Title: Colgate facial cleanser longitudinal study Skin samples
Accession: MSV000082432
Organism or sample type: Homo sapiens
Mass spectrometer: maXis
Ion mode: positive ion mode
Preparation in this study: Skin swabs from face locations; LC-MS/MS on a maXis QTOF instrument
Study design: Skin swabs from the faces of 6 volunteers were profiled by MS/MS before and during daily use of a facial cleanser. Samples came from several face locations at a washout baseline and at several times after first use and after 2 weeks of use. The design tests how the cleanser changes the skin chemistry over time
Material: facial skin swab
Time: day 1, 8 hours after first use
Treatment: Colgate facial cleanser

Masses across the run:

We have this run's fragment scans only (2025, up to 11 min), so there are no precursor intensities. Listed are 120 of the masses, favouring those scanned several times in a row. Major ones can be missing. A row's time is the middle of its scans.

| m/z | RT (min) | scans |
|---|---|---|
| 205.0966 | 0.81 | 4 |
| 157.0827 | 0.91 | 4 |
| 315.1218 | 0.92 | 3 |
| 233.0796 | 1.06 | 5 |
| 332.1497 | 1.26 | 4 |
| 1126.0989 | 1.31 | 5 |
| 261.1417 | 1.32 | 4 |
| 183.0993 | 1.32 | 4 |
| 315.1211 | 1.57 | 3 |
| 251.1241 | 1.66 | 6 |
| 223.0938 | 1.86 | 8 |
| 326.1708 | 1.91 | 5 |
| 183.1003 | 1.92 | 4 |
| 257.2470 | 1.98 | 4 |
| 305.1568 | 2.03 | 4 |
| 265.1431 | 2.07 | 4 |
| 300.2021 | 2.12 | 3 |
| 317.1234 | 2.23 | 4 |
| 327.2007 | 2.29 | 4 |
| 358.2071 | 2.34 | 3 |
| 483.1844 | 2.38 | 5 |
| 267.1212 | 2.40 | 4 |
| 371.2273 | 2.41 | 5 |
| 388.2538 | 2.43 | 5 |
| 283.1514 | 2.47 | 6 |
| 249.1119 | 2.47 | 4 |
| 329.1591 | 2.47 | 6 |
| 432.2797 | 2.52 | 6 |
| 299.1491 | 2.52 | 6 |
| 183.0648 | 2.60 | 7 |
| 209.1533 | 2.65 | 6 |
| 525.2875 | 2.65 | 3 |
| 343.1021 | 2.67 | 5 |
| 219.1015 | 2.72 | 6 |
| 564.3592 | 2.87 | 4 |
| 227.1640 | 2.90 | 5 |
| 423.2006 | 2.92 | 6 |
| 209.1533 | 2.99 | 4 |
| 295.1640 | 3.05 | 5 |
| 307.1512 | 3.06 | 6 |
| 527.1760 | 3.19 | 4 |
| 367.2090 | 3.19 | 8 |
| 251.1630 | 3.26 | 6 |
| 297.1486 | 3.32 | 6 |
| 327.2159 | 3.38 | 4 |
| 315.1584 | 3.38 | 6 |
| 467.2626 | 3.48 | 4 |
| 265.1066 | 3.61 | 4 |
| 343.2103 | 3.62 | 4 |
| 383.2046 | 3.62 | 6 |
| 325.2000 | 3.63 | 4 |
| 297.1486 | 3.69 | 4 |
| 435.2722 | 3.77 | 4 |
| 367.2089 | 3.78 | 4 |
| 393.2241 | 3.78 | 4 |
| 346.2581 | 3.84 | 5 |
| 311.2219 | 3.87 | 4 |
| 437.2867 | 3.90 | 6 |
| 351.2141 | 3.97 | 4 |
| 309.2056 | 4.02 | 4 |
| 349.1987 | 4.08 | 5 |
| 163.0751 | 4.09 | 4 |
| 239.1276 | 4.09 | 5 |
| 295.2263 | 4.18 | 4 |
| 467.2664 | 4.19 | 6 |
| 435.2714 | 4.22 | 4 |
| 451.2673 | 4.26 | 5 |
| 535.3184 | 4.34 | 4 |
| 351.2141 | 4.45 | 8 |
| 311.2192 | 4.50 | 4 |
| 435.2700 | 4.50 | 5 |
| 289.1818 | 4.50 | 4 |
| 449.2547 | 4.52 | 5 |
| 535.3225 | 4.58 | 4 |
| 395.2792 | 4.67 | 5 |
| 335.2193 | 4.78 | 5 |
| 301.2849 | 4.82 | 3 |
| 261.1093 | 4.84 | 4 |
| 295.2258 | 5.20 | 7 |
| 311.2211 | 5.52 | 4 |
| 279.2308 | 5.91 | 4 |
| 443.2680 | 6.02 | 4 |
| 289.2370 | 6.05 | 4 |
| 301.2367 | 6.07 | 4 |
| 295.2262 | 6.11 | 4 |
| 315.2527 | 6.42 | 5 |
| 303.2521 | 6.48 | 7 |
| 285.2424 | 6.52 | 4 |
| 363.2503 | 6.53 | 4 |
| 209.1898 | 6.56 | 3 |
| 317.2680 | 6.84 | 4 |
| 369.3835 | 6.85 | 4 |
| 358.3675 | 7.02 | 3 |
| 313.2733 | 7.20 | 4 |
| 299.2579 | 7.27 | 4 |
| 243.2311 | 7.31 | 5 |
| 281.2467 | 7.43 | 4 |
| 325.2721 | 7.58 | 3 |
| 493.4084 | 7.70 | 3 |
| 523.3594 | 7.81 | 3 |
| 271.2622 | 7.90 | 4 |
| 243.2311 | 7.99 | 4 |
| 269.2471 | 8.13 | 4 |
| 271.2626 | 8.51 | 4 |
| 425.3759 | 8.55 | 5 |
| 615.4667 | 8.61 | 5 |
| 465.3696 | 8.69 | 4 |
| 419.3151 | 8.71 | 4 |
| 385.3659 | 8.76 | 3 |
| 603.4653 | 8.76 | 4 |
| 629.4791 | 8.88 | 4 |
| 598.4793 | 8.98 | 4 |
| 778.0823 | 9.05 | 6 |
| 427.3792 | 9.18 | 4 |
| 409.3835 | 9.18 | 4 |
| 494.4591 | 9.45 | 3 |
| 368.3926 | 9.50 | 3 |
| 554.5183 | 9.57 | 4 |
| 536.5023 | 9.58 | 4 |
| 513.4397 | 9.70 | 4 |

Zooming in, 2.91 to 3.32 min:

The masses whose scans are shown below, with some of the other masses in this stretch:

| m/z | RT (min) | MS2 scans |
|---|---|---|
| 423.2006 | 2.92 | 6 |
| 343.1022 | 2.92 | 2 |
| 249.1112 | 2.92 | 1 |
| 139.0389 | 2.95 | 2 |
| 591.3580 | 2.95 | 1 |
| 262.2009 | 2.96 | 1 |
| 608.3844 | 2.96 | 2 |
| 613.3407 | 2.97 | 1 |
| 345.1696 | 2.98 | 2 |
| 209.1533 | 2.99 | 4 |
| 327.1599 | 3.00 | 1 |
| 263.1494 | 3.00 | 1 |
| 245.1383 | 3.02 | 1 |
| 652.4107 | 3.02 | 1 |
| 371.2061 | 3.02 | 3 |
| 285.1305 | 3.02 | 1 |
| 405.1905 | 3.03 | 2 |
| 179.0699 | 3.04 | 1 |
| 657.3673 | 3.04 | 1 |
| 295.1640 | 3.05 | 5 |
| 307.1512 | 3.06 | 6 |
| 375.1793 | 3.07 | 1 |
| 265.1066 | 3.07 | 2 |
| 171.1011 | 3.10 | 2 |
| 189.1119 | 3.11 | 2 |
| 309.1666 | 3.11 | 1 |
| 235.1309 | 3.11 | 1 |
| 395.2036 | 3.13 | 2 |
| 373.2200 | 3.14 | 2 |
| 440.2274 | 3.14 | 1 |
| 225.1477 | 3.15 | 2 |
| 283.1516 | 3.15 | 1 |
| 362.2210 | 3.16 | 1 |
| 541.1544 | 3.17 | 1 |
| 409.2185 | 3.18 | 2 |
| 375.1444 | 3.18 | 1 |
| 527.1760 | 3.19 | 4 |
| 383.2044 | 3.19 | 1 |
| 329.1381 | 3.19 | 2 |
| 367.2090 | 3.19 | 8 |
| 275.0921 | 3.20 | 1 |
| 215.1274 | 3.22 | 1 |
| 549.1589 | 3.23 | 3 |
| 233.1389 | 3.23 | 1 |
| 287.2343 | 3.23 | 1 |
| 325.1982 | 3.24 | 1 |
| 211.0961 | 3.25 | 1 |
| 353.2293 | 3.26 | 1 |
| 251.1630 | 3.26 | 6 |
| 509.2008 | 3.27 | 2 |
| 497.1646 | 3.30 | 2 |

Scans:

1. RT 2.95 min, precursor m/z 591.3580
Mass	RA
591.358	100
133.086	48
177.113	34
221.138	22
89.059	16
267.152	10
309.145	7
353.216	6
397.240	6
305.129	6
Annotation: Likely HO-PEG13-OH, OCCOCCOCCOCCOCCOCCOCCOCCOCCOCCOCCOCCOCCO (C26H54O14, [M+H]+).
Peaks:
  89.059 = C4H9O2+ (*CCOCCO)
  133.086 = C6H13O3+ (*CCOCCOCCO)
  177.113 = C8H17O4+ (*CCOCCOCCOCCO)
  221.138 = C10H21O5+ (*CCOCCOCCOCCOCCO)
  353.216 = C16H33O8+ (*CCOCCOCCOCCOCCOCCOCCOCCO)
  397.240 = C18H37O9+ (*CCOCCOCCOCCOCCOCCOCCOCCOCCO)
  591.358 = C26H55O14+ (precursor)
Possible structures for C26H54O14 [M+H]+ (probability):
  HO-PEG13-OH, OCCOCCOCCOCCOCCOCCOCCOCCOCCOCCOCCOCCOCCO, p=0.75
  something else, p=0.25

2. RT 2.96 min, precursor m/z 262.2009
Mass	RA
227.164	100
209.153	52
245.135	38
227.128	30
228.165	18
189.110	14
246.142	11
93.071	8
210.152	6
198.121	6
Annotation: Likely formula C13H24O4 ([M+NH4]+, ion C13H28NO4+).
Peaks:
  93.071 = C7H9+
  189.110 = C9H17O4+ (C4H11N lost)
  209.153 = C13H21O2+ (2 H2O + NH3 lost)
  227.164 = C13H23O3+ (H2O + NH3 lost)

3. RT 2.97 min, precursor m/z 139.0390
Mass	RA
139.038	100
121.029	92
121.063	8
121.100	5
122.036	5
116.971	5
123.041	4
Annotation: Likely formula C7H6O3 ([M+H]+, ion C7H7O3+).
Peaks:
  121.029 = C7H5O2+ (H2O lost)
  139.038 = C7H7O3+ (precursor)
Possible structures for C7H6O3 [M+H]+ (probability):
  Salicylic acid, O=C(O)c1ccccc1O, p=0.13
  3-(furan-3-yl)prop-2-enoic acid, O=C(O)C=Cc1ccoc1, p=0.04
  something else, p=0.83

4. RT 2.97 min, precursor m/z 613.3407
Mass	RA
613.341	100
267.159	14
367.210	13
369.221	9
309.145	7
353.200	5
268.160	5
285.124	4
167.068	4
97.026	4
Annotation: Appears at about the same time as scan 1, and together they fit one molecule, C26H54O14, as [M+H]+ there and [M+Na]+ here. The ion is then C26H54NaO14+.

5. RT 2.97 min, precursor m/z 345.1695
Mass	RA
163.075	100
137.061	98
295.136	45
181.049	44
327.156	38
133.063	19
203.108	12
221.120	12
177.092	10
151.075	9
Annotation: [M+H-H2O]+ of C20H26O6; best candidate, uncertain: Secoisolariciresinol, COc1cc(CC(CO)C(CO)Cc2ccc(O)c(OC)c2)ccc1O. Class: Dibenzylbutane lignans.
Peaks:
  137.061 = C8H9O2+
  151.075 = C9H11O2+ (C11H14O3 lost)
  163.075 = C10H11O2+ (C10H14O3 lost)
  181.049 = C9H9O4+ (C11H16O lost)
  203.108 = C13H15O2+ (C7H10O3 lost)
  327.156 = C20H23O4+ (H2O lost)
Possible structures (probability):
  Secoisolariciresinol, COc1cc(CC(CO)C(CO)Cc2ccc(O)c(OC)c2)ccc1O as [M+H-H2O]+, p=0.56
  3,4-Divanillyltetrahydrofuran, COc1cc(CC2COCC2Cc2ccc(O)c(OC)c2)ccc1O as [M+H]+, p=0.20
  something else, p=0.24

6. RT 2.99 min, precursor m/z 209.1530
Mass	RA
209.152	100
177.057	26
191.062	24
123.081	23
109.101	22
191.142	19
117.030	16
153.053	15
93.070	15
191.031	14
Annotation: Ion formula C13H21O2+; adduct and structure open.

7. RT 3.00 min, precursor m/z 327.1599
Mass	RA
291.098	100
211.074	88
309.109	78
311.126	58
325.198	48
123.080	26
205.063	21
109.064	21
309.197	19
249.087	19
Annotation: Ion formula C20H23O4+; adduct and structure open. This scan alone may not settle the call. Much of the strong signal is not assigned to this ion.

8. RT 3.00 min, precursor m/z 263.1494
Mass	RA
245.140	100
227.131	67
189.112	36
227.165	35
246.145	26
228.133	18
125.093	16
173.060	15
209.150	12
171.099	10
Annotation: Ion formula C12H23O6+; adduct and structure open. This scan alone may not settle the call.

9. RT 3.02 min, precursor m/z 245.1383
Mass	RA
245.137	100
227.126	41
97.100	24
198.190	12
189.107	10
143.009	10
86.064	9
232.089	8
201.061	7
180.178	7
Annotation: Ion formula probably C12H21O5+. This scan alone may not settle the call.

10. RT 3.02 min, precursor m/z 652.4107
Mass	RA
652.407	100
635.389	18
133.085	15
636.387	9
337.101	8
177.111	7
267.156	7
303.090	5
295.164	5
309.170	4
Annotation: Ion formula C28H62NO15+; adduct and structure open. This scan alone may not settle the call.

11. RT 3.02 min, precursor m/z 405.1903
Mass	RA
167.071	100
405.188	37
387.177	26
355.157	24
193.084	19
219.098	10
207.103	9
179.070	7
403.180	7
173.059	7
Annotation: Ion formula C22H29O7+; adduct and structure open. This scan alone may not settle the call.
Peaks:
  167.071 = C9H11O3+
  173.059 = C11H9O2+
  179.070 = C10H11O3+
  193.084 = C11H13O3+
  405.188 = C22H29O7+ (precursor)

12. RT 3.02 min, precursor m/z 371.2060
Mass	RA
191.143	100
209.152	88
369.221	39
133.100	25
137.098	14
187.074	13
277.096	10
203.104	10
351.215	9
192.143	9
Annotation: Ion formula C19H31O7+; adduct and structure open.

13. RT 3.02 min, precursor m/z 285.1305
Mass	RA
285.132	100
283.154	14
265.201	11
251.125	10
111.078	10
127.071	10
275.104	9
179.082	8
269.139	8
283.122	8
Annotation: Ion formula probably C12H22NaO6+. Another ion of the same compound would help confirm this.

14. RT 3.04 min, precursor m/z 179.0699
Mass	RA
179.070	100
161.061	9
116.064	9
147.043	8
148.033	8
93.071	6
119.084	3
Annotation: Likely formula C10H10O3 ([M+H]+, ion C10H11O3+).

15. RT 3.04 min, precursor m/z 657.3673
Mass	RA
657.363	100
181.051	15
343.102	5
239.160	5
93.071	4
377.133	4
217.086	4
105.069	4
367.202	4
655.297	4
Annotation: [M+Na]+ of C28H58O15; probably HO-PEG14-OH, OCCOCCOCCOCCOCCOCCOCCOCCOCCOCCOCCOCCOCCOCCO or a near isomer. Another ion of the same compound would help confirm this.
Peaks:
  93.071 = C7H9+
  105.069 = C8H9+
  181.051 = C9H9O4+
  217.086 = C13H13O3+
  239.160 = C12H24NaO3+
  657.363 = C28H58NaO15+ (precursor)

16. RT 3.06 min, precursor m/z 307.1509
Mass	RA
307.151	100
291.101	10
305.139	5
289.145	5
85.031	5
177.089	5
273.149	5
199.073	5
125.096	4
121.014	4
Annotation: Ion formula probably C15H24NaO5+.

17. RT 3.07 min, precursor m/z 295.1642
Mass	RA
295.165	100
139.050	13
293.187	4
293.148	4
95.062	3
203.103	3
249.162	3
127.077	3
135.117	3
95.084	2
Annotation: Ion formula probably C15H23N2O4+. This scan alone may not settle the call.

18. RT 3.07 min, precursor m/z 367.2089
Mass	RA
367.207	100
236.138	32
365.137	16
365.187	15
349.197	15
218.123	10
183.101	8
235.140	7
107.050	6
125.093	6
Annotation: Ion formula probably C18H32NaO6+. This scan alone may not settle the call.

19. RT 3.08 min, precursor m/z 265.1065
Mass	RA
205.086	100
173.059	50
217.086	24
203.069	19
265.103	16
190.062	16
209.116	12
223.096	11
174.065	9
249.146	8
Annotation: Ion formula C14H17O5+; adduct and structure open.
Peaks:
  173.059 = C11H9O2+ (C3H8O3 lost)
  203.069 = C12H11O3+ (C2H6O2 lost)
  205.086 = C12H13O3+ (C2H4O2 lost)
  209.116 = C12H17O3+ (C2O2 lost)
  217.086 = C13H13O3+ (CH4O2 lost)
  223.096 = C12H15O4+ (C2H2O lost)

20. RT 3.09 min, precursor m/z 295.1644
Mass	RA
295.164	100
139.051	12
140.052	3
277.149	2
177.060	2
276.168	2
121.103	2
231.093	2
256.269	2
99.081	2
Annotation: Ion formula probably C15H23N2O4+. This scan alone may not settle the call.

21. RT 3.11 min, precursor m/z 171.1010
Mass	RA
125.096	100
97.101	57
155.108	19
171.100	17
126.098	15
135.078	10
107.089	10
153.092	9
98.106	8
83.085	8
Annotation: Ion formula C9H15O3+; adduct and structure open.
Peaks:
  83.085 = C6H11+ (C3H4O3 lost)
  97.101 = C7H13+ (C2H2O3 lost)
  125.096 = C8H13O+ (CH2O2 lost)
  153.092 = C9H13O2+ (H2O lost)
  171.100 = C9H15O3+ (precursor)

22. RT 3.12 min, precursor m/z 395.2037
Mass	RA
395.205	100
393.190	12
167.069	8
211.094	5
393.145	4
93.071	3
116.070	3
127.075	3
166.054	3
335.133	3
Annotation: Ion formula C19H32NaO7+; adduct and structure open. Another ion of the same compound would help confirm this.

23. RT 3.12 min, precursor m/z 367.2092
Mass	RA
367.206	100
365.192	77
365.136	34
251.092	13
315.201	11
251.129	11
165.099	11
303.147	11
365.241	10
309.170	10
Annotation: Ion formula probably C18H32NaO6+. This scan alone may not settle the call.

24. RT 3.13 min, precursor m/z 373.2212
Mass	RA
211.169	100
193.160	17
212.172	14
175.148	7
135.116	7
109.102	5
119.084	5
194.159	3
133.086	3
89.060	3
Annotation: [M+H]+ of C19H32O7; a weak lead is CC1=C(CCC(C)OC2OC(CO)C(O)C(O)C2O)C(C)(C)CC(=O)C1 or something close to it.
Peaks:
  109.102 = C8H13+
  135.116 = C10H15+
  175.148 = C13H19+ (C6H14O7 lost)
  193.160 = C13H21O+ (C6H12O6 lost)
  211.169 = C13H23O2+ (C6H10O5 lost)

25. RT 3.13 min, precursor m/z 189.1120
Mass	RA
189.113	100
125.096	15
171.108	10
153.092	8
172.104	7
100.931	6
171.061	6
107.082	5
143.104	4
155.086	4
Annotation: Likely formula C9H16O4 ([M+H]+, ion C9H17O4+).

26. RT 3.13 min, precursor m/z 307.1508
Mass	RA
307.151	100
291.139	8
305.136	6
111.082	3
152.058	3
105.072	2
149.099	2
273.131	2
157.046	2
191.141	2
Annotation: Ion formula probably C15H24NaO5+.

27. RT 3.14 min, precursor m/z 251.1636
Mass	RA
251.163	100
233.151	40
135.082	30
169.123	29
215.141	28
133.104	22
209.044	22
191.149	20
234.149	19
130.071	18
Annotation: Ion formula C15H23O3+; adduct and structure open.

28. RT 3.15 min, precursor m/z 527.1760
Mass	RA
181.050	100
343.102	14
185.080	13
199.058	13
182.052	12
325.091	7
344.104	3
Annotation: [M+H]+ of C24H30O13; a weak lead is COc1cc(C(=O)OCC2OC(Oc3cc(OC)c(OC)c(OC)c3)C(O)C(O)C2O)cc(OC)c1O or something close to it.
Peaks:
  181.050 = C9H9O4+
  185.080 = C9H13O4+
  325.091 = C15H17O8+
  343.102 = C15H19O9+ (C9H12O4 lost)
Possible structures for C24H30O13 [M+H]+ (probability):
  COc1cc(C(=O)OCC2OC(Oc3cc(OC)c(OC)c(OC)c3)C(O)C(O)C2O)cc(OC)c1O, p=0.12
  COc1cc(OC)c(OC2OC(COC(=O)c3cc(OC)c(O)c(OC)c3)C(O)C(O)C2O)c(OC)c1 (in silico), p=0.04
  something else, p=0.84

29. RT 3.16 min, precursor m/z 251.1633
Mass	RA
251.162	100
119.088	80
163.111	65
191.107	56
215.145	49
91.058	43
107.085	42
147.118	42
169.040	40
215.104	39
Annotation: Ion formula C15H23O3+; adduct and structure open.

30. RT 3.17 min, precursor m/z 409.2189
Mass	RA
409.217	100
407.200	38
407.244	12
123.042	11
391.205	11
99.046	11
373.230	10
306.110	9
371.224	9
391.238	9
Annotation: Ion formula probably C20H34NaO7+.

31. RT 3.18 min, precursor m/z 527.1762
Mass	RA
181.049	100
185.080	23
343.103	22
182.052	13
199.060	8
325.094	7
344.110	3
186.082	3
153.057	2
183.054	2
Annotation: [M+H]+ of C24H30O13; a weak lead is COc1cc(C(=O)OCC2OC(Oc3cc(OC)c(OC)c(OC)c3)C(O)C(O)C2O)cc(OC)c1O or something close to it. Class: Tannins.
Peaks:
  181.049 = C9H9O4+
  185.080 = C9H13O4+
  199.060 = C9H11O5+
  325.094 = C15H17O8+
  343.103 = C15H19O9+ (C9H12O4 lost)
Possible structures for C24H30O13 [M+H]+ (probability):
  COc1cc(C(=O)OCC2OC(Oc3cc(OC)c(OC)c(OC)c3)C(O)C(O)C2O)cc(OC)c1O, p=0.12
  COc1cc(OC)c(OC2OC(COC(=O)c3cc(OC)c(O)c(OC)c3)C(O)C(O)C2O)c(OC)c1 (in silico), p=0.04
  something else, p=0.84

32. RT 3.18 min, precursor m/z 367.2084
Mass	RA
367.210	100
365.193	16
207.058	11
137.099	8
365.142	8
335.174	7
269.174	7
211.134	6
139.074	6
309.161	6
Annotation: Ion formula probably C18H32NaO6+. This scan alone may not settle the call.

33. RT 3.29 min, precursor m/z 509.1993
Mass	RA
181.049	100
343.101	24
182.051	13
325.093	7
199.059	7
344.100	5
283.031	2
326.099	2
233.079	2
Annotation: Likely formula C25H32O11 ([M+H]+, ion C25H33O11+). Class: Tannins.
Peaks:
  181.049 = C9H9O4+
  199.059 = C9H11O5+
  325.093 = C15H17O8+ (C10H16O3 lost)
  343.101 = C15H19O9+ (C10H14O2 lost)

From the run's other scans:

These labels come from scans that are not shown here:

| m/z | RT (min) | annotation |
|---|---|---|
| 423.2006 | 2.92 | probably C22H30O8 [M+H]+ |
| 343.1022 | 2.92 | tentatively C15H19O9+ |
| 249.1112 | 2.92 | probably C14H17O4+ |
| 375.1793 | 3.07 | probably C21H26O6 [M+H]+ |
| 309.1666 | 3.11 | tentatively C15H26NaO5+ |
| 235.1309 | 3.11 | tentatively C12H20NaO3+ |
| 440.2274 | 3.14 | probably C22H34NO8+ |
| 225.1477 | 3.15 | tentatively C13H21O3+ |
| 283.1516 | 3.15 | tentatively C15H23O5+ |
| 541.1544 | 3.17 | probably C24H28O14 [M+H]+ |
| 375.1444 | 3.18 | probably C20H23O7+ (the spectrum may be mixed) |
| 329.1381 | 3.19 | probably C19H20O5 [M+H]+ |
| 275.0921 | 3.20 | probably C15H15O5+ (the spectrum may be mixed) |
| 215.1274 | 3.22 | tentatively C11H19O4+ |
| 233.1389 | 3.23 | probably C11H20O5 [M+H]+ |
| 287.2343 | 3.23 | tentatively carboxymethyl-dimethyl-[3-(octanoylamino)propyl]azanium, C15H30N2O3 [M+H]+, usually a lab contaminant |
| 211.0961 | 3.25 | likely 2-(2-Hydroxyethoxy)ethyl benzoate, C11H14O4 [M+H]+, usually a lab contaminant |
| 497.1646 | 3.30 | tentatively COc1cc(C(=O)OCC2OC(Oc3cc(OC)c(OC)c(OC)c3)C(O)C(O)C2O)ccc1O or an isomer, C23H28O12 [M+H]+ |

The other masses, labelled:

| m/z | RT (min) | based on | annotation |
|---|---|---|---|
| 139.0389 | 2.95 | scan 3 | probably C7H6O3 [M+H]+ |
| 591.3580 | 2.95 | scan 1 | likely HO-PEG13-OH, C26H54O14 [M+H]+, usually a lab contaminant |
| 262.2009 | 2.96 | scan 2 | probably C13H24O4 [M+NH4]+ |
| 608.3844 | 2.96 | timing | probably [M+NH4]+ of the molecule that gives 591.3580 (likely HO-PEG13-OH), usually a lab contaminant |
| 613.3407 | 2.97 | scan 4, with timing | probably [M+Na]+ of the molecule that gives 591.3580 (likely HO-PEG13-OH), usually a lab contaminant |
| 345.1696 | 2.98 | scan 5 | tentatively Secoisolariciresinol, C20H26O6 [M+H-H2O]+ |
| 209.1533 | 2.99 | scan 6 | probably C13H21O2+ |
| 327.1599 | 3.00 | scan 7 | probably C20H23O4+ (the spectrum may be mixed) |
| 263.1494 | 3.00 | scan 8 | probably C12H23O6+ |
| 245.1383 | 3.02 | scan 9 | tentatively C12H21O5+ |
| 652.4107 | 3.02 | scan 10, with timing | probably [M+NH4]+ of the molecule that gives 657.3673 (likely HO-PEG14-OH or an isomer), usually a lab contaminant |
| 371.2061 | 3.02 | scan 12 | probably C19H31O7+ |
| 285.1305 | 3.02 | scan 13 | tentatively C12H22NaO6+ |
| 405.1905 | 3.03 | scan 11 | probably C22H29O7+ |
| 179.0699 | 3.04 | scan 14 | probably C10H10O3 [M+H]+ |
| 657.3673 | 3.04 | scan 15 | likely HO-PEG14-OH or an isomer, C28H58O15 [M+Na]+, usually a lab contaminant |
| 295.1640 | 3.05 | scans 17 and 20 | tentatively C15H23N2O4+ |
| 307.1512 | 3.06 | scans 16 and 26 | tentatively C15H24NaO5+ |
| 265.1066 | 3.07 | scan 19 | C14H17O5+ |
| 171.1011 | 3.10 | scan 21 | C9H15O3+ |
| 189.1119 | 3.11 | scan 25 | probably C9H16O4 [M+H]+ |
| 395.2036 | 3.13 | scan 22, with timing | probably [M+Na]+ of the molecule that gives 373.2200 (C19H32O7) |
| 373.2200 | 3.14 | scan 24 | tentatively CC1=C(CCC(C)OC2OC(CO)C(O)C(O)C2O)C(C)(C)CC(=O)C1 or an isomer, C19H32O7 [M+H]+ |
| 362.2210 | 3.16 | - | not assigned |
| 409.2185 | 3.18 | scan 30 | tentatively C20H34NaO7+ |
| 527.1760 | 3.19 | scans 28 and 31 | tentatively COc1cc(C(=O)OCC2OC(Oc3cc(OC)c(OC)c(OC)c3)C(O)C(O)C2O)cc(OC)c1O or an isomer, C24H30O13 [M+H]+ |
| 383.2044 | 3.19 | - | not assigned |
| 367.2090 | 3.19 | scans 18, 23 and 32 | tentatively C18H32NaO6+ |
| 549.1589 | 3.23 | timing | probably [M+Na]+ of the molecule that gives 527.1760 (C24H30O13) |
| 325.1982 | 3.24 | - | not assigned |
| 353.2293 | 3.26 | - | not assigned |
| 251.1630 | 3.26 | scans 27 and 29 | probably C15H23O3+ |
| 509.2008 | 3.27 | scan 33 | probably C25H32O11 [M+H]+ |

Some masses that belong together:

- At 2.95 min, 3 masses probably come from one molecule, likely HO-PEG13-OH (C26H54O14), usually a lab contaminant: 591.3580 [M+H]+, 613.3407 [M+Na]+ and 608.3844 [M+NH4]+.
- At 3.04 min, 2 masses probably come from one molecule, likely HO-PEG14-OH or an isomer (C28H58O15), usually a lab contaminant: 657.3673 [M+Na]+ and 652.4107 [M+NH4]+.
- At 3.14 min, 2 masses probably come from one molecule, tentatively CC1=C(CCC(C)OC2OC(CO)C(O)C(O)C2O)C(C)(C)CC(=O)C1 or an isomer (C19H32O7): 373.2200 [M+H]+ and 395.2036 [M+Na]+.
- At 3.19 min, 2 masses probably come from one molecule, tentatively COc1cc(C(=O)OCC2OC(Oc3cc(OC)c(OC)c(OC)c3)C(O)C(O)C2O)cc(OC)c1O or an isomer (C24H30O13): 527.1760 [M+H]+ and 549.1589 [M+Na]+.